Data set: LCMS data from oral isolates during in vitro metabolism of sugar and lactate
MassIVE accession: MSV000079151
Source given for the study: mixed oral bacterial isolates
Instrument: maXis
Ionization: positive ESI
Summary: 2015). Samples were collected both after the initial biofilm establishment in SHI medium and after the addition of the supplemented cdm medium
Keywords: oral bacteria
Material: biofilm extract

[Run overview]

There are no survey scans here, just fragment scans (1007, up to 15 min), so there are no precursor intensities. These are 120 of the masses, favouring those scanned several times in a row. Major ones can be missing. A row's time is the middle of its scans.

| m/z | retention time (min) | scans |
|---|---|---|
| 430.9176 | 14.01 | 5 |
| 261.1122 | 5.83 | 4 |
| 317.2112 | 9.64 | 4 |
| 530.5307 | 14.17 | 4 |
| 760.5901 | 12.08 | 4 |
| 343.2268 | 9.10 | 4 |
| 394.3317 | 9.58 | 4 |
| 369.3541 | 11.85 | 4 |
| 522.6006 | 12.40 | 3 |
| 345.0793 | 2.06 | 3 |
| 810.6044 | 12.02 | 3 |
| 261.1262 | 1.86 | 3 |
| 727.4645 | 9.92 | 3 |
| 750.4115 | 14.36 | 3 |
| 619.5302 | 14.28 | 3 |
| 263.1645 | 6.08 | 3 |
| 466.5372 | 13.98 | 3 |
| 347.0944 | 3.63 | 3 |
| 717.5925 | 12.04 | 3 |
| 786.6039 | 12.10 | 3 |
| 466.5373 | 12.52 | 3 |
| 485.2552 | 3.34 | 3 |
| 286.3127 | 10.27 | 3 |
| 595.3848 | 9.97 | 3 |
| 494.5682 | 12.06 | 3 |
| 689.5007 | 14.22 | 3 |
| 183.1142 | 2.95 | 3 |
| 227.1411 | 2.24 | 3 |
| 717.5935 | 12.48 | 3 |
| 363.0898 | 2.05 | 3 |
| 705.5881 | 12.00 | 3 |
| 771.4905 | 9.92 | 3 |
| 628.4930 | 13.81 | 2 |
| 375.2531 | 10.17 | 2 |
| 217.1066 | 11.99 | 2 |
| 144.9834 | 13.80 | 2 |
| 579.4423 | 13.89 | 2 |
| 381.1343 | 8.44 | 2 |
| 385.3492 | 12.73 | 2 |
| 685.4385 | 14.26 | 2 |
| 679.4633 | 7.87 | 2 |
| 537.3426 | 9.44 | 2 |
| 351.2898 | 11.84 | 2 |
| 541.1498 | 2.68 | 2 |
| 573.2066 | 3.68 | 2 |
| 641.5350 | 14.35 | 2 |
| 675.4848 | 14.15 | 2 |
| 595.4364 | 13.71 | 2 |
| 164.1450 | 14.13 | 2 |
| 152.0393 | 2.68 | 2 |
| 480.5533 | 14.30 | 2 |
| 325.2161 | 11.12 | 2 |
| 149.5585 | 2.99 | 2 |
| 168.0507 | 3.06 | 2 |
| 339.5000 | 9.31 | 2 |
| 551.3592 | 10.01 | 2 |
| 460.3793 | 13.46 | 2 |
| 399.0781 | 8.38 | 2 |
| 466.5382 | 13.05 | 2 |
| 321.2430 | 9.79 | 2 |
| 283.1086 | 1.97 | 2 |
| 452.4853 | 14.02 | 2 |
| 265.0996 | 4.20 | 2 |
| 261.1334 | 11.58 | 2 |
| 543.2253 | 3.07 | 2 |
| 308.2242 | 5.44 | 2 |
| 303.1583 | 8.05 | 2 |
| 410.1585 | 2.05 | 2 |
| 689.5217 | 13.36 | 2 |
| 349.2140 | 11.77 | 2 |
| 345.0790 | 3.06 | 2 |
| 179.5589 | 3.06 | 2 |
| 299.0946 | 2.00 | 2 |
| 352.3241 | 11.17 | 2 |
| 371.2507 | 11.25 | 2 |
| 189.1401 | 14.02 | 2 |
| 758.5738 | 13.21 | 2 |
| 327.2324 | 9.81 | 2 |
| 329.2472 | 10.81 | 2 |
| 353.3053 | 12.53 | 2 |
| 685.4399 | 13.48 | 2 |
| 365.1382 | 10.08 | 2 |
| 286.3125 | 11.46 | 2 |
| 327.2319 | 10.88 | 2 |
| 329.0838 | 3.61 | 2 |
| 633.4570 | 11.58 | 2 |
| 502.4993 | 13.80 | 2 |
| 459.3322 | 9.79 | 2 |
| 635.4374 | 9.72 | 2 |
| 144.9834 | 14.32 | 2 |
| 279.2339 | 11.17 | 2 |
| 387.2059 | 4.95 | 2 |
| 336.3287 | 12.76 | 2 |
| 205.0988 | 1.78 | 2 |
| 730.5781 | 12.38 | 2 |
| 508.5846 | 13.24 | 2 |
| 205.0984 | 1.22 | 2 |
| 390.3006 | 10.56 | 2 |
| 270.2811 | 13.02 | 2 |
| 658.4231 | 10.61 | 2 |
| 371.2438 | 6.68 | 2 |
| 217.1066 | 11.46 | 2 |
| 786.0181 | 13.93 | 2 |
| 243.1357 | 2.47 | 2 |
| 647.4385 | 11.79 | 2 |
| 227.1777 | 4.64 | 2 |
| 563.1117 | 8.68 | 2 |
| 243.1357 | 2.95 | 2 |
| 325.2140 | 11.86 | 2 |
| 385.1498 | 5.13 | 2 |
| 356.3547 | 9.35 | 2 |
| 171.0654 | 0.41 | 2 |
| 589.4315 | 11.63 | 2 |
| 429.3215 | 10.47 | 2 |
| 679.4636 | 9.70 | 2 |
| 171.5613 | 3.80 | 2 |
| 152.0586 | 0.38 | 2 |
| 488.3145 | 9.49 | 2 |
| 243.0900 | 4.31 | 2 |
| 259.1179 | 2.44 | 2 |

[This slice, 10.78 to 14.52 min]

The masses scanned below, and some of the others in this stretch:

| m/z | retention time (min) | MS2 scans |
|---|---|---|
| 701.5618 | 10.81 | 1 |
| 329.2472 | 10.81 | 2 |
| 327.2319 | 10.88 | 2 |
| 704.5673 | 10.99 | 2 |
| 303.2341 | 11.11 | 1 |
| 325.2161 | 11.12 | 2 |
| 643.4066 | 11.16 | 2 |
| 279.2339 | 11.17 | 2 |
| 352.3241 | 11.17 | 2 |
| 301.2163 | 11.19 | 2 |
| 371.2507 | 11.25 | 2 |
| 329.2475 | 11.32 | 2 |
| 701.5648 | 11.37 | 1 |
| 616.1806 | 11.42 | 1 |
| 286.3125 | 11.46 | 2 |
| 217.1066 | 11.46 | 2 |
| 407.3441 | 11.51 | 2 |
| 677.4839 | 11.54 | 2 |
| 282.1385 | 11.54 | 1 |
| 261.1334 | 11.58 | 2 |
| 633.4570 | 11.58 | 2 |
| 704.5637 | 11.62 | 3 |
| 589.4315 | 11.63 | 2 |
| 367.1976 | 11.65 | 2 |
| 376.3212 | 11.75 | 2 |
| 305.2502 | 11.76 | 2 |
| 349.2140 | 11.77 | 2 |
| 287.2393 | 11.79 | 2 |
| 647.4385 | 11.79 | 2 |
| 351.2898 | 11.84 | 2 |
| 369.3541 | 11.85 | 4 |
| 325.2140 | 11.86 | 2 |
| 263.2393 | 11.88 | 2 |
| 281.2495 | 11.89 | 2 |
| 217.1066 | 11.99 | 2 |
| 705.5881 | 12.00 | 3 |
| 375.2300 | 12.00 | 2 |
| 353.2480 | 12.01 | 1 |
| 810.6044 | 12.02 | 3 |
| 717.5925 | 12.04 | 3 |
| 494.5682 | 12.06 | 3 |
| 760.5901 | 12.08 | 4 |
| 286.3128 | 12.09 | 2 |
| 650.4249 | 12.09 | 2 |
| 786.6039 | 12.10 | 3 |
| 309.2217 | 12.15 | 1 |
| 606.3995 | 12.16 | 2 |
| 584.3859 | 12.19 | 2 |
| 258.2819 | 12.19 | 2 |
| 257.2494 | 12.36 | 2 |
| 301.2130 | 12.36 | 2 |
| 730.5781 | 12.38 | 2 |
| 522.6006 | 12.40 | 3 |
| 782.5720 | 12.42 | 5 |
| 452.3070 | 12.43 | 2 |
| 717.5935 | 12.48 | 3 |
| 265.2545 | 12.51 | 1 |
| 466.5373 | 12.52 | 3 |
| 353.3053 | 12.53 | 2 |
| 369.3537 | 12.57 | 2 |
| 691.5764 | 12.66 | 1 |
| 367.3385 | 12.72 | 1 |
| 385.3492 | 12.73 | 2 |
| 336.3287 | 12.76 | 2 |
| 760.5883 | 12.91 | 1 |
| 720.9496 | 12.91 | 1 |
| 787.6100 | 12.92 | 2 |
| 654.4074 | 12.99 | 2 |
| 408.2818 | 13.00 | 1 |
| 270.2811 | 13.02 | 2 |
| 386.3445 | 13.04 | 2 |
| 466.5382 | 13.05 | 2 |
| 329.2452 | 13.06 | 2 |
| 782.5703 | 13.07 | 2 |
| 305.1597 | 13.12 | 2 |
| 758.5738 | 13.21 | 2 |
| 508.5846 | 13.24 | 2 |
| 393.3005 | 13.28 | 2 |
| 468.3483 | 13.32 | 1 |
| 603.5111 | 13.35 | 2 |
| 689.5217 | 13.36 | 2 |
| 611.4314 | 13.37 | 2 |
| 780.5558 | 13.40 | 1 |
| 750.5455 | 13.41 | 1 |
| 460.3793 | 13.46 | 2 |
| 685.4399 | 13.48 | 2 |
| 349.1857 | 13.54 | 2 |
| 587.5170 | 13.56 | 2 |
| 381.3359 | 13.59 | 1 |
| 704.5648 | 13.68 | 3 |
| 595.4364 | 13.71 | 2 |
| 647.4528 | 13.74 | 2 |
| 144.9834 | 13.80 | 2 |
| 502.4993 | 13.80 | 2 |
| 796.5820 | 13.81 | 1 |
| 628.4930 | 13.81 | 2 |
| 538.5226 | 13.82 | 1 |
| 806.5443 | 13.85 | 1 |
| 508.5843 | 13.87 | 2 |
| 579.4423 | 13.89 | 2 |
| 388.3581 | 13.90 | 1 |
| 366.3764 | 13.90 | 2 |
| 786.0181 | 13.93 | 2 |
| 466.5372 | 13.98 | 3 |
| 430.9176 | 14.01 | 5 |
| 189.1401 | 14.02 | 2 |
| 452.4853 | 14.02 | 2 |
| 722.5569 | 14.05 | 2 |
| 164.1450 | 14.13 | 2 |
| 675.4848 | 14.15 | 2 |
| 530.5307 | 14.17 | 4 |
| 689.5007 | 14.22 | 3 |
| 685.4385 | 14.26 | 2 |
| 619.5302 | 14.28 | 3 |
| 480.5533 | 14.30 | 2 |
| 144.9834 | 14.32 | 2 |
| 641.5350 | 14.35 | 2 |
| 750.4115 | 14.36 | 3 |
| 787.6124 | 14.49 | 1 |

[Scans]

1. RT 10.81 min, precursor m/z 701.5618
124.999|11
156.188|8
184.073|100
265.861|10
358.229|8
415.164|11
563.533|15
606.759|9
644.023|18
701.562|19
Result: SM 34:2;O2, C39H77N2O6P, [M+H]+; sphingomyelin by its class-specific fragments.

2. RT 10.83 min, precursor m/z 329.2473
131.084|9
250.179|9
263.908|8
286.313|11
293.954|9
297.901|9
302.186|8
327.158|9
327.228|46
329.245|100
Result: Formula candidates: C22H33O2+ 0.10.

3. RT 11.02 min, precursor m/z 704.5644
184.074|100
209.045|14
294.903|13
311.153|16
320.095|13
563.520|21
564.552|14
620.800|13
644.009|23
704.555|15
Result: Level 3: PC O-31:1 | C39H78NO7P | [M+H]+.
Annotated peaks: 563.520 = C33H72O4P+ loss of C6H7NO3; 704.555 = C39H79NO7P+ precursor

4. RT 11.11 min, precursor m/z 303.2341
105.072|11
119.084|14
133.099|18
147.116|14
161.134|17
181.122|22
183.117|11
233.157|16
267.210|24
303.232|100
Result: Ion formula C20H31O2+; adduct and structure open. Confidence 1.00.
Annotated peaks: 119.084 = C9H11+ loss of C11H20O2; 147.116 = C11H15+ loss of C9H16O2; 161.134 = C12H17+ loss of C8H14O2; 181.122 = C11H17O2+ loss of C9H14; 267.210 = C20H27+ loss of 2 H2O; 303.232 = C20H31O2+ precursor

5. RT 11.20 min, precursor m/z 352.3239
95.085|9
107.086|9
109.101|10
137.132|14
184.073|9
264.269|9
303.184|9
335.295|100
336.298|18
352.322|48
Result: Ion formula C22H42NO2+; adduct and structure open. Confidence 0.92.
Annotated peaks: 95.085 = C7H11+; 107.086 = C8H11+; 109.101 = C8H13+; 137.132 = C10H17+; 264.269 = C18H34N+ loss of C4H8O2; 335.295 = C22H39O2+ loss of NH3; 352.322 = C22H42NO2+ precursor

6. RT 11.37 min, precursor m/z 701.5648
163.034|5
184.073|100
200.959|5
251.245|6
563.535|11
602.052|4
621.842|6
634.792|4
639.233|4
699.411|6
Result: Fragments are those of a sphingomyelin. Mass fits SM 34:2;O2, C39H77N2O6P, as [M+H]+.

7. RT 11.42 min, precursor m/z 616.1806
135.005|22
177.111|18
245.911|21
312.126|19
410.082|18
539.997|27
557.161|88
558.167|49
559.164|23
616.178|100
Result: Unknown.

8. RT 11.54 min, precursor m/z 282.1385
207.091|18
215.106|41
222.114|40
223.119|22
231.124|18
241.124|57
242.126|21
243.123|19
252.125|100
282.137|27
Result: Losses from the precursor: CH2O to 252.125, C2H4O2 to 222.114.

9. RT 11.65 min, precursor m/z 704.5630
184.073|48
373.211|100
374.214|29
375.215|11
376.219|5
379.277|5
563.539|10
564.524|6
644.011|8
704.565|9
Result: Best ion formula, uncertain: C39H79NO7P+. Confidence 0.58.
Annotated peaks: 563.539 = C37H71O3+ loss of C2H8NO4P; 704.565 = C39H79NO7P+ precursor

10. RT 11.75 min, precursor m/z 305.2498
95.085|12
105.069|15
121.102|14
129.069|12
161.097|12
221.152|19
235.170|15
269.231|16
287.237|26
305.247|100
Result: Ion formula C20H33O2+; adduct and structure open. Confidence 1.00.
Annotated peaks: 95.085 = C7H11+; 105.069 = C8H9+; 121.102 = C9H13+ loss of C11H20O2; 129.069 = C10H9+; 161.097 = C11H13O+ loss of C9H20O; 221.152 = C14H21O2+ loss of C6H12; 235.170 = C15H23O2+ loss of C5H10; 287.237 = C20H31O+ loss of H2O; 305.247 = C20H33O2+ precursor

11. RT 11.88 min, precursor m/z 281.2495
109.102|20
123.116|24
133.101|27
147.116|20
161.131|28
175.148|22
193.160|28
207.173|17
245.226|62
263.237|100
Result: Lipid FA 18:2 (C18H32O2, [M+H]+); chains and positions are not fixed. Confidence 0.93.
Annotated peaks: 109.102 = C8H13+ loss of C10H20O2; 123.116 = C9H15+ loss of C9H18O2; 133.101 = C10H13+; 147.116 = C11H15+; 193.160 = C13H21O+ loss of C5H12O; 207.173 = C14H23O+ loss of C4H10O; 245.226 = C18H29+ loss of 2 H2O; 263.237 = C18H31O+ loss of H2O

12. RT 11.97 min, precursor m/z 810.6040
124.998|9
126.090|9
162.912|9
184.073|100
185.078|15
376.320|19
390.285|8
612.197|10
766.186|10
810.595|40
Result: Likely formula C46H84NO8P ([M+H]+, ion C46H85NO8P+). Confidence 0.79. Class: Glycerophospholipids.
Annotated peaks: 124.998 = C2H6O4P+; 126.090 = C7H12NO+; 376.320 = C24H42NO2+; 810.595 = C46H85NO8P+ precursor

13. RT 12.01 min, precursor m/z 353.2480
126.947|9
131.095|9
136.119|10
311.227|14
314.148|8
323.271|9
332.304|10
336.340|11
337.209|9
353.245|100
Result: Ion formula C22H34NaO2+; adduct and structure open. This ion alone may not settle the call.

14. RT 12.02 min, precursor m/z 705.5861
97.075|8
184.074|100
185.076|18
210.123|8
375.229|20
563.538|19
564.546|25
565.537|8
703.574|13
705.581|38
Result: A weak lead: SM 34:0;O2, C39H81N2O6P, [M+H]+. A better scan would help confirm this. Confidence 0.59.
Annotated peaks: 97.075 = C5H9N2+; 210.123 = C8H21NO3P+

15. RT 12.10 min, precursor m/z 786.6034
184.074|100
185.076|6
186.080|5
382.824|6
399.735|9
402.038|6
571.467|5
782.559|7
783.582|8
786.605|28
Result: phosphatidylcholine; PC 36:2; C44H84NO8P; [M+H]+. Only the total of carbons and double bonds is known.

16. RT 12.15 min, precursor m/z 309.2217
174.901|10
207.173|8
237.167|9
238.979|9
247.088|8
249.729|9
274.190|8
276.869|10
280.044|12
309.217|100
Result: Ion formula C20H30NaO+; adduct and structure open. This ion alone may not settle the call.

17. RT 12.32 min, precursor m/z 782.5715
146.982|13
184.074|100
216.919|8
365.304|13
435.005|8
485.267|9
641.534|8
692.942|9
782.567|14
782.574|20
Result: Ion formula C42H82NNaO8P+; adduct and structure open. Confidence 0.96. Class: Glycerophospholipids. This ion alone may not settle the call.
Annotated peaks: 485.267 = C23H43NaO7P+; 782.567 = C42H82NNaO8P+ precursor; 782.574 = C42H82NNaO8P+ precursor

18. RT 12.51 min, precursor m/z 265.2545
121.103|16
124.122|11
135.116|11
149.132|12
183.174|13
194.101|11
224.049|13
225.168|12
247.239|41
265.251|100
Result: Best ion formula, uncertain: C18H33O+. A better scan would help confirm this.

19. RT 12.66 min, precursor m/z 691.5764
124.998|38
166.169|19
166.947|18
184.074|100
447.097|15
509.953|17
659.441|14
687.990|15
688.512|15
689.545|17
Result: sphingomyelin; SM 33:0;O2; C38H79N2O6P; [M+H]+.

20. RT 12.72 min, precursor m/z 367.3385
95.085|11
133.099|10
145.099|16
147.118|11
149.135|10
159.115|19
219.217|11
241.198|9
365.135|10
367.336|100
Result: Ion formula C27H43+; adduct and structure open. Confidence 0.97. Class: Steroids and steroid derivatives.
Annotated peaks: 95.085 = C7H11+; 133.099 = C10H13+; 145.099 = C11H13+; 159.115 = C12H15+; 367.336 = C27H43+ precursor

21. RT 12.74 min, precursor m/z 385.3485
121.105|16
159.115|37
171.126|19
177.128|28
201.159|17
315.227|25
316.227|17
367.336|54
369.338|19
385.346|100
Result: Best ion formula, uncertain: C27H45O+.

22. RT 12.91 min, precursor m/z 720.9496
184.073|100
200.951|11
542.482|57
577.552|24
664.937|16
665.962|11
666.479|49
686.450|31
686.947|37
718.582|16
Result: Unassigned.

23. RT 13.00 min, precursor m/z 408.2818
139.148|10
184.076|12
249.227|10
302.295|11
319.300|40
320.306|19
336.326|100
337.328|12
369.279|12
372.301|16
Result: Losses from the precursor: HCl to 372.301. By mass alone: 139.148 C10H19+.

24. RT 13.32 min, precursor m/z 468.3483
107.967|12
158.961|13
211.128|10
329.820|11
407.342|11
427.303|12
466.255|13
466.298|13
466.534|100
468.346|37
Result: Best ion formula, uncertain: C28H47NNaO3+. This ion alone may not settle the call. Much of the strong signal is not assigned to this ion.

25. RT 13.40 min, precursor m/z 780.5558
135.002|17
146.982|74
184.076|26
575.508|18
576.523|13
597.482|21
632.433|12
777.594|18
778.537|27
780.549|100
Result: Best ion formula, uncertain: C44H79NO8P+. Confidence 0.55.
Annotated peaks: 146.982 = C4H4O4P+; 184.076 = C12H10NO+; 575.508 = C37H67O4+; 780.549 = C44H79NO8P+ precursor

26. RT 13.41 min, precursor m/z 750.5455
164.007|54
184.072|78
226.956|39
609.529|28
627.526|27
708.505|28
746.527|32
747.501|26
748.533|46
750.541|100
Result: Level 4: C43H77NO7P+.
Annotated peaks: 184.072 = C5H15NO4P+; 609.529 = C41H69O3+ loss of C2H8NO4P; 750.541 = C43H77NO7P+ precursor

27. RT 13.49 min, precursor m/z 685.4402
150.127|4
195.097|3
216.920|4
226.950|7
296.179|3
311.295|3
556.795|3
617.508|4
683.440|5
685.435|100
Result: Best ion formula, uncertain: C42H63NaO4P+. This ion alone may not settle the call.

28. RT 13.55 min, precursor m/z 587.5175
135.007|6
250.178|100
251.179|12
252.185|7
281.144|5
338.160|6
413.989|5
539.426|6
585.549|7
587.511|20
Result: Formula candidates: C37H67N2O3+ 0.09.

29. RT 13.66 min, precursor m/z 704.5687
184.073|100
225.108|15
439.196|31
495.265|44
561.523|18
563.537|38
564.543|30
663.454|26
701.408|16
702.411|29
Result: Best ion formula, uncertain: C39H79NO7P+. A better scan would help confirm this.

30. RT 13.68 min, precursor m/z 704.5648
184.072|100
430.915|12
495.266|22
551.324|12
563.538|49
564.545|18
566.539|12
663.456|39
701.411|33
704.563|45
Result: Best ion formula, uncertain: C39H79NO7P+. Confidence 0.58.
Annotated peaks: 184.072 = C5H15NO4P+; 563.538 = C37H71O3+ loss of C2H8NO4P; 704.563 = C39H79NO7P+ precursor

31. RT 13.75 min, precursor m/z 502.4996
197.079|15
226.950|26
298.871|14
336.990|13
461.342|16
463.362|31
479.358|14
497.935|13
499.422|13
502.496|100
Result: Best ion formula, uncertain: C32H65NNaO+. This ion alone may not settle the call. Much of the strong signal is not assigned to this ion.

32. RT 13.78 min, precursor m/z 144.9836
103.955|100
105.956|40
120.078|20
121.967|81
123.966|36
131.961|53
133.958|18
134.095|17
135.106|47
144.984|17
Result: Likely inorganic or metal-containing ion. Confidence 0.80.

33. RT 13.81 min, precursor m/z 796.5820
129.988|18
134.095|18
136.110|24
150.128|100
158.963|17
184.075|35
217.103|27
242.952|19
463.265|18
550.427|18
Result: By mass alone: 150.128 C10H16N+.

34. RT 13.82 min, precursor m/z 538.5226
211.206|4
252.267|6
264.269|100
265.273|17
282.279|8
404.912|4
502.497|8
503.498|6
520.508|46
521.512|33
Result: ceramide; Cer 18:1;O2/16:0; C34H67NO3; [M+H]+.
Annotated peaks: 211.206 = C14H27O+; 252.267 = C17H34N+; 264.269 = C18H34N+; 282.279 = C18H36NO+; 502.497 = C34H64NO+ loss of 2 H2O; 520.508 = C34H66NO2+ loss of H2O

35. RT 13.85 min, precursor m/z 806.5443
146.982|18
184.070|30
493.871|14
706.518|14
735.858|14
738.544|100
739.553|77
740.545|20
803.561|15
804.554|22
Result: Unknown.

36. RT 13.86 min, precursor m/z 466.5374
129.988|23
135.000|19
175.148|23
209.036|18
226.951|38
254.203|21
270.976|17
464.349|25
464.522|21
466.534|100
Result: Best ion formula, uncertain: C32H68N+. A better scan would help confirm this. Much of the strong signal is not assigned to this ion.

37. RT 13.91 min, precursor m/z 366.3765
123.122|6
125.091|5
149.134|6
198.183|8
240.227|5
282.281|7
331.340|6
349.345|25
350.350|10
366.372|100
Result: A weak lead: FA 24:1 amide, C24H47NO, [M+H]+. Confidence 0.51.
Annotated peaks: 198.183 = C12H24NO+ loss of C12H24; 282.281 = C18H36NO+ loss of C6H12; 349.345 = C24H45O+ loss of NH3; 366.372 = C24H48NO+ precursor

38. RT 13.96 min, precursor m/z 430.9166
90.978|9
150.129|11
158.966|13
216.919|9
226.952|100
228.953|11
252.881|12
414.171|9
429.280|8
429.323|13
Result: Likely salt cluster ion. A better scan would help confirm this. Confidence 0.63.

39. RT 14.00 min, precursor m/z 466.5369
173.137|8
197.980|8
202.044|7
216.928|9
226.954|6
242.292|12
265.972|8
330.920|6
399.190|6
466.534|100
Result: Best ion formula, uncertain: C32H68N+. A better scan would help confirm this.

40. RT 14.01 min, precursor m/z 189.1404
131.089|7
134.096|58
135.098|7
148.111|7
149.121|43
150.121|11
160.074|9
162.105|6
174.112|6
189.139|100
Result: Likely formula C12H16N2 ([M+H]+, ion C12H17N2+). A better scan would help confirm this. Confidence 0.82.
Annotated peaks: 134.096 = C9H12N+ loss of C3H5N; 148.111 = C10H14N+ loss of C2H3N; 189.139 = C12H17N2+ precursor

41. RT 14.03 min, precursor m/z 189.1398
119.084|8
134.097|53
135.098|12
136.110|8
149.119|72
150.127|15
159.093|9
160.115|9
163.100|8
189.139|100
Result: Ion formula C12H17N2+; adduct and structure open. Confidence 0.99.
Annotated peaks: 119.084 = C9H11+ loss of C3H6N2; 134.097 = C9H12N+ loss of C3H5N; 136.110 = C9H14N+ loss of C3H3N; 150.127 = C10H16N+ loss of C2HN; 159.093 = C10H11N2+ loss of C2H6; 189.139 = C12H17N2+ precursor

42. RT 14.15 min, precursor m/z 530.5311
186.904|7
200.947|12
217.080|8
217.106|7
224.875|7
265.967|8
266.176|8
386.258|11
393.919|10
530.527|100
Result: Best ion formula, uncertain: C36H68NO+. This ion alone may not settle the call.

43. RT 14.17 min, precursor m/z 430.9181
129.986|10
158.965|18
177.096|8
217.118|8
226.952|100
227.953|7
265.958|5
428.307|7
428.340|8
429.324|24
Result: Likely inorganic or metal-containing ion. Confidence 0.80.

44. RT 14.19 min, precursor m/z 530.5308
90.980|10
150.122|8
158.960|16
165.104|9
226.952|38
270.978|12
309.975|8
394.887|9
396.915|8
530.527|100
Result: Best ion formula, uncertain: C36H68NO+. This ion alone may not settle the call.

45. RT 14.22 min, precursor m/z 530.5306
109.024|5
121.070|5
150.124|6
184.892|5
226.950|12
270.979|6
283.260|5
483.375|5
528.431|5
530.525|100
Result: Best ion formula, uncertain: C36H68NO+. This ion alone may not settle the call.

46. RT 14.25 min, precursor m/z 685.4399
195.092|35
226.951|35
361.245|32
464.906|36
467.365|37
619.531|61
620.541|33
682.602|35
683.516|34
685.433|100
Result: Best ion formula, uncertain: C42H63NaO4P+. This ion alone may not settle the call. Much of the strong signal is not assigned to this ion.

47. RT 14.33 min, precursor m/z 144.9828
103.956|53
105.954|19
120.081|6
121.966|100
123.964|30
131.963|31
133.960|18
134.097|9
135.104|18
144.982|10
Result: Likely inorganic or metal-containing ion. Confidence 0.80.

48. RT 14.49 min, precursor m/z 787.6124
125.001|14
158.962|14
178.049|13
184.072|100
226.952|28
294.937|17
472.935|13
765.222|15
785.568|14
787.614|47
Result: Best ion formula, uncertain: C44H85NO8P+. The selected precursor is its M+1 isotope peak.

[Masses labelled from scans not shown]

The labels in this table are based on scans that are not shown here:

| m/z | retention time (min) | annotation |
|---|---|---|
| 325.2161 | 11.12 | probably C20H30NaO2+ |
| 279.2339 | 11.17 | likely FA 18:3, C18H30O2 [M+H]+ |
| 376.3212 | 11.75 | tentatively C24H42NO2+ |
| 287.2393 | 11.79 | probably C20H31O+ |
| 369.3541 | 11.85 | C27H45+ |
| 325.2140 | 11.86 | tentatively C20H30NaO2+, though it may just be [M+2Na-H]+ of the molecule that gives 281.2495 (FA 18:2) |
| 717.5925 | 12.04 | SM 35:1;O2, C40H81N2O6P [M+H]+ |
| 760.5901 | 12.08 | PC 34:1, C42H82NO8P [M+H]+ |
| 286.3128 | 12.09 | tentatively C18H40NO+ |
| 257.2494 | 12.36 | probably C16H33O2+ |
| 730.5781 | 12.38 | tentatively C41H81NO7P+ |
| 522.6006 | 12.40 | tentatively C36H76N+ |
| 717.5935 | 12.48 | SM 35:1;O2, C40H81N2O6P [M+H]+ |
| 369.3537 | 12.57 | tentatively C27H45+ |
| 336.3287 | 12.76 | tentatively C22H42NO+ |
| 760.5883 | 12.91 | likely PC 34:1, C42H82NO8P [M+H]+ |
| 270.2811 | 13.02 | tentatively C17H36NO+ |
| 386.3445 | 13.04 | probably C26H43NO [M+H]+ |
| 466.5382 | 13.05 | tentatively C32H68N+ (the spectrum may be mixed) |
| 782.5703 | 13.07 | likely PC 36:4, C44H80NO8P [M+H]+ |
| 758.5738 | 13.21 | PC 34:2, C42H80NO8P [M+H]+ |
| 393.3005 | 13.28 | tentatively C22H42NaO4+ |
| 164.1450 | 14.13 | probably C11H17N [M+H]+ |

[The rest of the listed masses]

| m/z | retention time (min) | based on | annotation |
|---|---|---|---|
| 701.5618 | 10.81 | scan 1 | SM 34:2;O2, C39H77N2O6P [M+H]+ |
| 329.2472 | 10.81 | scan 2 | unknown |
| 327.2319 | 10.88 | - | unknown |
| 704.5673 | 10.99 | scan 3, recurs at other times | PC O-31:1, C39H78NO7P [M+H]+ (perhaps background, or a peak's tail) |
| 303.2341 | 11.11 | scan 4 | C20H31O2+ |
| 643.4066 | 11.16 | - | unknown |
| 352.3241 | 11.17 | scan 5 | C22H42NO2+ |
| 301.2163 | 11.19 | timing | probably [M+Na]+ of the molecule that gives 279.2339 (likely FA 18:3) |
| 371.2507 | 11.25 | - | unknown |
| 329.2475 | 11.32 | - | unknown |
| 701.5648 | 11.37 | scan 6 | SM 34:2;O2, C39H77N2O6P [M+H]+ |
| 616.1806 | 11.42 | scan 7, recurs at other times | unknown (perhaps background, or a peak's tail) |
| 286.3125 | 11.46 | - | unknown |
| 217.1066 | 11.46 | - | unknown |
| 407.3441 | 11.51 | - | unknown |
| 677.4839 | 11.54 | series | probably an ethoxylated polymer, one of a series with steps of C2H4O |
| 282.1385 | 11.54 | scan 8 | unknown |
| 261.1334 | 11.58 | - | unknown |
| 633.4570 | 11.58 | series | probably an ethoxylated polymer, one of a series with steps of C2H4O |
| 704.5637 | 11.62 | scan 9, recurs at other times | tentatively C39H79NO7P+ (perhaps background, or a peak's tail) |
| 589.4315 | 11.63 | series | probably an ethoxylated polymer, one of a series with steps of C2H4O |
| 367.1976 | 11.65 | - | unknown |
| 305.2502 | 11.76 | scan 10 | C20H33O2+ |
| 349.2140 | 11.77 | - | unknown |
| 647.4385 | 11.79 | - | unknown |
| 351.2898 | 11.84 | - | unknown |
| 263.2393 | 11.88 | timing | probably [M+H-H2O]+ of the molecule that gives 281.2495 (FA 18:2) |
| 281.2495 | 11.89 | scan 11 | FA 18:2, C18H32O2 [M+H]+ |
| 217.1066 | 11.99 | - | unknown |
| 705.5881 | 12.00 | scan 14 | tentatively SM 34:0;O2, C39H81N2O6P [M+H]+ |
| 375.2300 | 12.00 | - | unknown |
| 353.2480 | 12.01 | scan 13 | probably C22H34NaO2+ |
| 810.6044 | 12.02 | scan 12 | probably C46H84NO8P [M+H]+ |
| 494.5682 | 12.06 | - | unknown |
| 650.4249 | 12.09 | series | probably an ethoxylated polymer, one of a series with steps of C2H4O |
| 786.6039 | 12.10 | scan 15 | PC 36:2, C44H84NO8P [M+H]+ |
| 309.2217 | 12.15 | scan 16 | probably C20H30NaO+ |
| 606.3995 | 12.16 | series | probably an ethoxylated polymer, one of a series with steps of C2H4O |
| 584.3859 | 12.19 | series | probably an ethoxylated polymer, one of a series with steps of C2H4O |
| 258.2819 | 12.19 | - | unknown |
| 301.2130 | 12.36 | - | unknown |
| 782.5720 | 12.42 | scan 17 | probably C42H82NNaO8P+ |
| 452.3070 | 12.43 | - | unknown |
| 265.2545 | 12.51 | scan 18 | tentatively C18H33O+ |
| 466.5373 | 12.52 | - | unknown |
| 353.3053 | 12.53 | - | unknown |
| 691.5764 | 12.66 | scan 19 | SM 33:0;O2, C38H79N2O6P [M+H]+ |
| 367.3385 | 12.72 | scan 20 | C27H43+ |
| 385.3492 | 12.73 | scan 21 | tentatively C27H45O+ |
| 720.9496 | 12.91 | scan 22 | unknown |
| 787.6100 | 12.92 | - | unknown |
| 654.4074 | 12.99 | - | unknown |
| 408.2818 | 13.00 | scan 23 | unknown |
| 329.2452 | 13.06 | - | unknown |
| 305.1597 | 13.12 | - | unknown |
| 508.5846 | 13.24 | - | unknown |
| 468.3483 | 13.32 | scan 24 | tentatively C28H47NNaO3+ (the spectrum may be mixed) |
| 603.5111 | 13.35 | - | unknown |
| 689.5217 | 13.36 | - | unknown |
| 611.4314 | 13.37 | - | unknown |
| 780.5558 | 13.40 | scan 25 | tentatively C44H79NO8P+ |
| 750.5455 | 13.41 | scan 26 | C43H77NO7P+ |
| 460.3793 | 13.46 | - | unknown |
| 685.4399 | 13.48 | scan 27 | tentatively C42H63NaO4P+ |
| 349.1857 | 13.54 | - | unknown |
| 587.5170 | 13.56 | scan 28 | unknown |
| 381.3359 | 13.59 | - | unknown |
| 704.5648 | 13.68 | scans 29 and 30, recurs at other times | tentatively C39H79NO7P+ (perhaps background, or a peak's tail) |
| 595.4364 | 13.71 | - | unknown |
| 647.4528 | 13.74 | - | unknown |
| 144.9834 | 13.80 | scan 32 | probably an inorganic or metal-containing ion |
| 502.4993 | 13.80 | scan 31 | tentatively C32H65NNaO+ (the spectrum may be mixed) |
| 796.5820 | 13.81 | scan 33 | unknown |
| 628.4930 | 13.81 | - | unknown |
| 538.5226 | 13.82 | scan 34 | Cer 18:1;O2/16:0, C34H67NO3 [M+H]+ |
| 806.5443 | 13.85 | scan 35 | unknown |
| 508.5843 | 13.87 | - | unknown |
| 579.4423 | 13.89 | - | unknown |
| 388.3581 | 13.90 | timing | probably [M+Na]+ of the molecule that gives 366.3764 (tentatively FA 24:1 amide), usually a lab contaminant |
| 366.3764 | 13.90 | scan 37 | tentatively FA 24:1 amide, C24H47NO [M+H]+, usually a lab contaminant |
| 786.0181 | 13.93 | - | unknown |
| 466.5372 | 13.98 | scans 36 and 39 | tentatively C32H68N+ (the spectrum may be mixed) |
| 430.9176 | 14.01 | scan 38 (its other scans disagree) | probably a salt cluster ion |
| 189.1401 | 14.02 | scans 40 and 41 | probably C12H16N2 [M+H]+ |
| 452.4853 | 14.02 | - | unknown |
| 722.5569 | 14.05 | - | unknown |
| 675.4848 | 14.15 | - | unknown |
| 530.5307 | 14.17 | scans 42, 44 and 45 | tentatively C36H68NO+ |
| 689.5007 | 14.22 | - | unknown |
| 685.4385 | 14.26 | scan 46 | tentatively C42H63NaO4P+ (the spectrum may be mixed) |
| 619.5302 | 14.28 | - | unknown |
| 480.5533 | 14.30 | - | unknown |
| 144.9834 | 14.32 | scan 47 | probably an inorganic or metal-containing ion |
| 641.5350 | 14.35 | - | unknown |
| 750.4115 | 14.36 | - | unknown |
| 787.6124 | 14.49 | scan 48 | perhaps an isotope peak of C44H85NO8P+ |

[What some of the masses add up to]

- At 11.17 min, 2 masses probably come from one molecule, likely FA 18:3 (C18H30O2): 279.2339 [M+H]+ and 301.2163 [M+Na]+.
- At 11.89 min, 2 masses probably come from one molecule, FA 18:2 (C18H32O2): 281.2495 [M+H]+ and 263.2393 [M+H-H2O]+.
- At 13.90 min, 2 masses probably come from one molecule, tentatively FA 24:1 amide (C24H47NO), usually a lab contaminant: 366.3764 [M+H]+ and 388.3581 [M+Na]+.